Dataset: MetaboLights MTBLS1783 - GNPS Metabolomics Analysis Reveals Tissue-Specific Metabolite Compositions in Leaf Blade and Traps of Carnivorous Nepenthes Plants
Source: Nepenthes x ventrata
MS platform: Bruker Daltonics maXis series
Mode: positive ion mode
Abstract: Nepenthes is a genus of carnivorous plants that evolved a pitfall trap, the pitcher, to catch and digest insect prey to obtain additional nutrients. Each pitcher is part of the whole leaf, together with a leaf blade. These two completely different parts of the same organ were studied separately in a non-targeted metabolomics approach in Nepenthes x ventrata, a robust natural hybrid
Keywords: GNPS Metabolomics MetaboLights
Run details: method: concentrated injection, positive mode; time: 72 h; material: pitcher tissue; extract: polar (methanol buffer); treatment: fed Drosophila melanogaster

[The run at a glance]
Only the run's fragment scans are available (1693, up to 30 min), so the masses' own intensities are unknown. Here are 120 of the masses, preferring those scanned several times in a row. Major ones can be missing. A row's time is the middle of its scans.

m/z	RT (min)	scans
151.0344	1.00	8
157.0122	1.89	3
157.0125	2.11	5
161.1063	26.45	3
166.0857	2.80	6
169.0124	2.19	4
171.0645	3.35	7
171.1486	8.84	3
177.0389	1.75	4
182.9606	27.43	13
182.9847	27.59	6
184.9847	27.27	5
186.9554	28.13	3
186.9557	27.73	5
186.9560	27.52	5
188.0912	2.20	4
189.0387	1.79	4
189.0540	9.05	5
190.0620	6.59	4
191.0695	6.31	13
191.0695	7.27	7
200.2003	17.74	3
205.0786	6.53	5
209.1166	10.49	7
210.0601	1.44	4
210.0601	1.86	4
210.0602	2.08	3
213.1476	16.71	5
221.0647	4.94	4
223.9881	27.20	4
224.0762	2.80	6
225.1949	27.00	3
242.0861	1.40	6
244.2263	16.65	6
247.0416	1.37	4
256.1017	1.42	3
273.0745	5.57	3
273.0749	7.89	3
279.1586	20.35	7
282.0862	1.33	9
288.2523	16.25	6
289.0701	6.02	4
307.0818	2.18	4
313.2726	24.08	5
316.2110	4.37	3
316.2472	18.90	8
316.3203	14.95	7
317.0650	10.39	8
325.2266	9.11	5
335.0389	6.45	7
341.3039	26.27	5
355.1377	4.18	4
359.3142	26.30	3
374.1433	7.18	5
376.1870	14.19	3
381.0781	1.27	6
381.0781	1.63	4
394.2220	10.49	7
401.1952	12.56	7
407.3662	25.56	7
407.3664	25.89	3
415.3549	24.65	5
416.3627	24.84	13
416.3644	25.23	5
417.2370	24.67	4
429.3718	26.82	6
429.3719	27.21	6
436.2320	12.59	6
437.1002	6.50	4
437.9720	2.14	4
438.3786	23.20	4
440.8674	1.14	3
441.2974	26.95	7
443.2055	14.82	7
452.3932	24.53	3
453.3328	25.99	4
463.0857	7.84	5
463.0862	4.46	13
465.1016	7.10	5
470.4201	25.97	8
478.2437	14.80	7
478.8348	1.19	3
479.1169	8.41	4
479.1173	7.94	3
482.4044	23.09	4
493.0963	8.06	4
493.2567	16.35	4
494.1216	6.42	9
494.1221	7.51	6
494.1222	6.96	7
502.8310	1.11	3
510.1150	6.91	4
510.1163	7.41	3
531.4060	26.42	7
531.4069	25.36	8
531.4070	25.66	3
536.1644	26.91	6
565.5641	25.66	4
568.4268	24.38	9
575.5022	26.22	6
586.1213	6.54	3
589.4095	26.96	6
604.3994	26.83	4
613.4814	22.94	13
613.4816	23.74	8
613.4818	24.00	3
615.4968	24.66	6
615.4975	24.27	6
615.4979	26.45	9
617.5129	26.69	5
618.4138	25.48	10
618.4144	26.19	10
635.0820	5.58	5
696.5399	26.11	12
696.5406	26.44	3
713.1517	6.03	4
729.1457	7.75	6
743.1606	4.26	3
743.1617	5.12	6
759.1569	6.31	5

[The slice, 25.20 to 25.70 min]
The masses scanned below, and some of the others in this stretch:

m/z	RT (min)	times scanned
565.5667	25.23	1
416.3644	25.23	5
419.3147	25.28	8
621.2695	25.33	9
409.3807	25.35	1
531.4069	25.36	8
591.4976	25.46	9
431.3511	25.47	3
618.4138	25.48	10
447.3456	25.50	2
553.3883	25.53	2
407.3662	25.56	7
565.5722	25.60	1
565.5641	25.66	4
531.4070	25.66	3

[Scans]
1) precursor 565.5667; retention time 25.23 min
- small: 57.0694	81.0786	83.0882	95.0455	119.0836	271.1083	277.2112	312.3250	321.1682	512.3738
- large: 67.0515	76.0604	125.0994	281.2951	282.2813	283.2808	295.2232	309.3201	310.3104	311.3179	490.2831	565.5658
Best ion formula, uncertain: C36H73N2O2+. This spectrum alone may not be enough to confirm it.

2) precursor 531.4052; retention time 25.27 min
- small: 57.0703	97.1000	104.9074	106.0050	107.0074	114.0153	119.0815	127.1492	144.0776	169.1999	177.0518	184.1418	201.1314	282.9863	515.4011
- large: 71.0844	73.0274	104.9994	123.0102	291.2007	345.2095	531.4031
Ion C30H59O5S+, likely [M+H]+ of C30H58O5S; structure open. Likely class: Carboxylic acids and derivatives.
Fragment ions: 57.0703 C4H9+; 71.0844 C5H11+; 73.0274 C3H5O2+; 97.1000 C7H13+; 104.9994 C3H5O2S+; 123.0102 C3H7O3S+; 345.2095 C18H33O4S+; 531.4031 C30H59O5S+ (precursor)
Possible structures for C30H58O5S [M+H]+ (probability): Didodecyl 3,3'-sulphinylbispropionate, CCCCCCCCCCCCOC(=O)CC[S+]([O-])CCC(=O)OCCCCCCCCCCCC: 0.20; CCCCCCCCCCCCOC(=O)CCSCCC(=O)OCCCCCCC(O)CCCCC: 0.09; CCCCCCCCCCCCOC(=O)CCSCC(O)C(=O)OCCCCCCCCCCCC: 0.06; none of these: 0.65

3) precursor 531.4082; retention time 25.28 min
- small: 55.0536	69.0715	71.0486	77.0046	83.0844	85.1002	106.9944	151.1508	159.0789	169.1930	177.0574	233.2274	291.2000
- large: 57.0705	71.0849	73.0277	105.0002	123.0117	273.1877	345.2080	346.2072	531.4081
[M+H]+ of C30H58O5S; probably CCCCCCCCCCCCOC(=O)CCSCCC(=O)OCCCCCCC(O)CCCCC or a near isomer. Likely class: Carboxylic acids and derivatives.
Fragment ions: 55.0536 C4H7+; 57.0705 C4H9+; 71.0486 C4H7O+; 71.0849 C5H11+; 73.0277 C3H5O2+; 77.0046 C2H5OS+; 83.0844 C6H11+; 85.1002 C6H13+; 105.0002 C3H5O2S+; 123.0117 C3H7O3S+; 177.0574 C7H13O3S+; 273.1877 C15H29O2S+; 345.2080 C18H33O4S+

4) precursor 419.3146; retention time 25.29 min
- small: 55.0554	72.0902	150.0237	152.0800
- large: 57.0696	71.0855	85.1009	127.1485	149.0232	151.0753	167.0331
Tentative formulas, best first: C26H43O4+, score 0.87. Top candidate: [M+H]+ of C26H42O4. If C26H43O4+: assigned ions: 167.0331 C8H7O4+, 151.0753 C9H11O2+, 149.0232 C8H5O3+, 127.1485 C9H19+, 85.1009 C6H13+, 71.0855 C5H11+, 57.0696 C4H9+. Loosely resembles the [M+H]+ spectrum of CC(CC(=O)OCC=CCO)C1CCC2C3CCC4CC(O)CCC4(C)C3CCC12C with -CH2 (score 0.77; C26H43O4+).

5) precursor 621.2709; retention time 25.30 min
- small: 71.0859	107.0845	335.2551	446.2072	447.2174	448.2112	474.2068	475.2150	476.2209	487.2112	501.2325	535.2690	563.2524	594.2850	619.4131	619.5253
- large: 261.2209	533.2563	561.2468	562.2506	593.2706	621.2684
Mass differences fit C6H10O4 to 475.2150. Low-mass fragments fit 71.0859 C5H11+.

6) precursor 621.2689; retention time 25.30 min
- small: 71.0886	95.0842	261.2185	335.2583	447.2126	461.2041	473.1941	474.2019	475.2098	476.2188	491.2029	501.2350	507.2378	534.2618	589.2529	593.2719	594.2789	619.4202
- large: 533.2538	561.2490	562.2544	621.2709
Ion C36H37N4O6+, likely [M+H]+ of C36H36N4O6; structure open. Likely class: Tetrapyrroles and derivatives. A better scan would help confirm this.
Fragment ions: 461.2041 C27H29N2O5+; 474.2019 C27H28N3O5+; 491.2029 C27H29N3O6+•; 501.2350 C30H33N2O5+; 507.2378 C31H31N4O3+; 533.2538 C33H33N4O3+ (C3H4O3 lost); 534.2618 C35H36NO4+ (CHN3O2 lost); 561.2490 C34H33N4O4+ (C2H4O2 lost); 593.2719 C35H37N4O5+ (CO lost); 621.2709 C36H37N4O6+ (precursor)

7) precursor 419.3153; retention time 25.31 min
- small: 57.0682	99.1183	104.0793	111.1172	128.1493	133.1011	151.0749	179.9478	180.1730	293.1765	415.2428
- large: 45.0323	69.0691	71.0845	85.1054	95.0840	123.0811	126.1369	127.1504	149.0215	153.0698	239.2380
The ion is C26H43O4+. Much of the strong signal is not assigned to this ion.

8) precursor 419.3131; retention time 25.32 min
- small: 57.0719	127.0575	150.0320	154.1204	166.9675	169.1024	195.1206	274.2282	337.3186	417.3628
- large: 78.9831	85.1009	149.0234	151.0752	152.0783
Best ion formula, uncertain: C26H43O4+. Likely class: Benzene and substituted derivatives.
Fragment ions: 85.1009 C6H13+; 149.0234 C8H5O3+; 151.0752 C9H11O2+
Possible structures for C26H42O4 [M+H]+ (probability): Diisononyl phthalate, CC(C)CCCCCCOC(=O)c1ccccc1C(=O)OCCCCCCC(C)C: 0.13; none of these: 0.87

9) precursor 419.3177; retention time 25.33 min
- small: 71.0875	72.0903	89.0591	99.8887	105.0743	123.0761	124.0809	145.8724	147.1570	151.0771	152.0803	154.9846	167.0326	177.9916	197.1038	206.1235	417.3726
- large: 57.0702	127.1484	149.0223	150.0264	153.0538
Low-mass fragments fit 127.1484 C9H19+, 89.0591 C4H9O2+, 57.0702 C4H9+. Tentative formulas, best first: C23H47O4S+, score 0.23.

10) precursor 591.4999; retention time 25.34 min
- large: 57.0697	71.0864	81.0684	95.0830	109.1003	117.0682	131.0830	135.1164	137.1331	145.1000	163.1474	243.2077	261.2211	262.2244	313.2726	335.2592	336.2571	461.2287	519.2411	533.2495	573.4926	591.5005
Low-mass fragments fit 163.1474 C12H19+, 135.1164 C10H15+, 109.1003 C8H13+, 57.0697 C4H9+. Tentative formulas, best first: C34H71O5S+, score 0.09.

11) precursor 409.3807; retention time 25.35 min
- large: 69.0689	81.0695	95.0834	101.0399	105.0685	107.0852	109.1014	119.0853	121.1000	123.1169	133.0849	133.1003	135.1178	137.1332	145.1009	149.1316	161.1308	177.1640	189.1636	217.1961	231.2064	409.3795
The ion is C30H49+. A better scan would help confirm this.

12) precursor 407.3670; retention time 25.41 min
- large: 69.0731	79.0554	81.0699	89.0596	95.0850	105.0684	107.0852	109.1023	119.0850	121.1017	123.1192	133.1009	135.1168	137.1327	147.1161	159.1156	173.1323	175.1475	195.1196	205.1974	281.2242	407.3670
Best ion formula, uncertain: C30H47+.
Fragment ions: 81.0699 C6H9+; 95.0850 C7H11+; 107.0852 C8H11+; 119.0850 C9H11+; 121.1017 C9H13+; 133.1009 C10H13+; 135.1168 C10H15+; 137.1327 C10H17+; 147.1161 C11H15+; 159.1156 C12H15+; 173.1323 C13H17+; 175.1475 C13H19+; 407.3670 C30H47+ (precursor)

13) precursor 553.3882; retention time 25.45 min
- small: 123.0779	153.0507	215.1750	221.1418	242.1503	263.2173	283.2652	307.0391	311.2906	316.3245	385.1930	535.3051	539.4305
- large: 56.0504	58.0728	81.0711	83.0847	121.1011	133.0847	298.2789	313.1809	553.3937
Low-mass fragments fit 121.1011 C9H13+, 83.0847 C6H11+.

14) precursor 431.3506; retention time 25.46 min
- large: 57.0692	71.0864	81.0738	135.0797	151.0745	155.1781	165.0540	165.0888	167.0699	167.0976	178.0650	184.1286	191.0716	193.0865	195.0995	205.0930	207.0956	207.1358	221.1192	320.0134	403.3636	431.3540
Low-mass fragments fit 57.0692 C4H9+. Tentative formulas, best first: C28H47O3+, score 0.25.

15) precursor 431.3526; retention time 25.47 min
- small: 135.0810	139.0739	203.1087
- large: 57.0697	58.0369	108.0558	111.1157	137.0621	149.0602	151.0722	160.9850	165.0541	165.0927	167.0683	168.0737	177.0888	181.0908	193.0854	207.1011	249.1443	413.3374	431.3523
The ion is C28H47O3+. A better scan would help confirm this. Much of the strong signal is not assigned to this ion.

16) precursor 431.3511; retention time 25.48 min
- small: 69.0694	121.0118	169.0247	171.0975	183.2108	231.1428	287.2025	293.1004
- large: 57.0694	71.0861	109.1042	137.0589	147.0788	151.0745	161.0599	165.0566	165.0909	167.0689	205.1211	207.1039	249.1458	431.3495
Best ion formula, uncertain: C28H47O3+.
Fragment ions: 57.0694 C4H9+; 69.0694 C5H9+; 71.0861 C5H11+; 137.0589 C8H9O2+; 151.0745 C9H11O2+; 161.0599 C10H9O2+; 165.0909 C10H13O2+; 167.0689 C9H11O3+; 183.2108 C13H27+; 205.1211 C13H17O2+; 431.3495 C28H47O3+ (precursor)

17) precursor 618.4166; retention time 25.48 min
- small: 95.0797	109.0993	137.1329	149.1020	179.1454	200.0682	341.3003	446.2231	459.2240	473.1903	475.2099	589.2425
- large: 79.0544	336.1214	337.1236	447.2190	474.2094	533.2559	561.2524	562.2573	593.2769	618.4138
Low-mass fragments fit 137.1329 C10H17+, 79.0544 C6H7+.

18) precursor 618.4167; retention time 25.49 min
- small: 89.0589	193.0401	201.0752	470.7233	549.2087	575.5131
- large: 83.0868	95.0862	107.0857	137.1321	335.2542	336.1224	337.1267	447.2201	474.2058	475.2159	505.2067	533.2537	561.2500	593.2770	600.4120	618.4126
Low-mass fragments fit 137.1321 C10H17+, 107.0857 C8H11+, 89.0589 C4H9O2+.

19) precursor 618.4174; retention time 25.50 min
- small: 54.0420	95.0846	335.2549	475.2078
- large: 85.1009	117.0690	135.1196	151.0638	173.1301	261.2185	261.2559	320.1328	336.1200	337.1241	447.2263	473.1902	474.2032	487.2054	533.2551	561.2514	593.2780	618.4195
Low-mass fragments fit 117.0690 C9H9+, 95.0846 C7H11+, 85.1009 C6H13+.

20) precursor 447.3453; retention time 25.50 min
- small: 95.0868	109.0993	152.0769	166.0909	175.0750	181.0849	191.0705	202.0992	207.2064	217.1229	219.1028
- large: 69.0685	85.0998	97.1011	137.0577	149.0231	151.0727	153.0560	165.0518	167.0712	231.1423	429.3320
Best ion formula, uncertain: C28H47O4+.

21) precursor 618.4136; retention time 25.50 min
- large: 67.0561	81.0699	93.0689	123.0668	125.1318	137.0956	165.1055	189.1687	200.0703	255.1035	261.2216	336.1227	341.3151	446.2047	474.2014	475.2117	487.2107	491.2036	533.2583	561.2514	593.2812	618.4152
Low-mass fragments fit 137.0956 C9H13O+, 125.1318 C9H17+, 93.0689 C7H9+, 81.0699 C6H9+.

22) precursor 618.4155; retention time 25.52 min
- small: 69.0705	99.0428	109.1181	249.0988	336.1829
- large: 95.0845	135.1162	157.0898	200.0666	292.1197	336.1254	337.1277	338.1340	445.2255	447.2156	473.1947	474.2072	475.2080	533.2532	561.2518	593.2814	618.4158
Low-mass fragments fit 135.1162 C10H15+, 95.0845 C7H11+.

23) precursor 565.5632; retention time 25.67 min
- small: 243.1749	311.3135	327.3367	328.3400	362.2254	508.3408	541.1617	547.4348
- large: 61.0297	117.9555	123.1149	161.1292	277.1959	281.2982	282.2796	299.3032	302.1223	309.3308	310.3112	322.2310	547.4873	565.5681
Best ion formula, uncertain: C36H73N2O2+. A better scan would help confirm this.

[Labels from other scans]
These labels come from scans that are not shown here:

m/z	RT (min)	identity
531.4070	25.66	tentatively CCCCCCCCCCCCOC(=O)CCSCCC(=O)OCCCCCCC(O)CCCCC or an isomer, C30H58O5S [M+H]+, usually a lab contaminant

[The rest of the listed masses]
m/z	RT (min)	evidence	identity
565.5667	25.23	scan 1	tentatively C36H73N2O2+
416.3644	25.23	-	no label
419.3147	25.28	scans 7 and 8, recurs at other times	probably C26H43O4+ (the spectrum may be mixed) (perhaps background, or a peak's tail)
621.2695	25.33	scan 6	probably C36H36N4O6 [M+H]+
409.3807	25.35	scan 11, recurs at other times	probably C30H49+ (perhaps background, or a peak's tail)
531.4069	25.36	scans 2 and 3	likely CCCCCCCCCCCCOC(=O)CCSCCC(=O)OCCCCCCC(O)CCCCC or an isomer, C30H58O5S [M+H]+, usually a lab contaminant
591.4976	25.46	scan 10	no label
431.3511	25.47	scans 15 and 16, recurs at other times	probably C28H47O3+ (the spectrum may be mixed) (perhaps background, or a peak's tail)
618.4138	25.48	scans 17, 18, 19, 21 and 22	no label
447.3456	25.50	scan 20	tentatively C28H47O4+
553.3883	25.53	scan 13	no label
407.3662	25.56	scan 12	tentatively C30H47+
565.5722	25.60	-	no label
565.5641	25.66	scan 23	tentatively C36H73N2O2+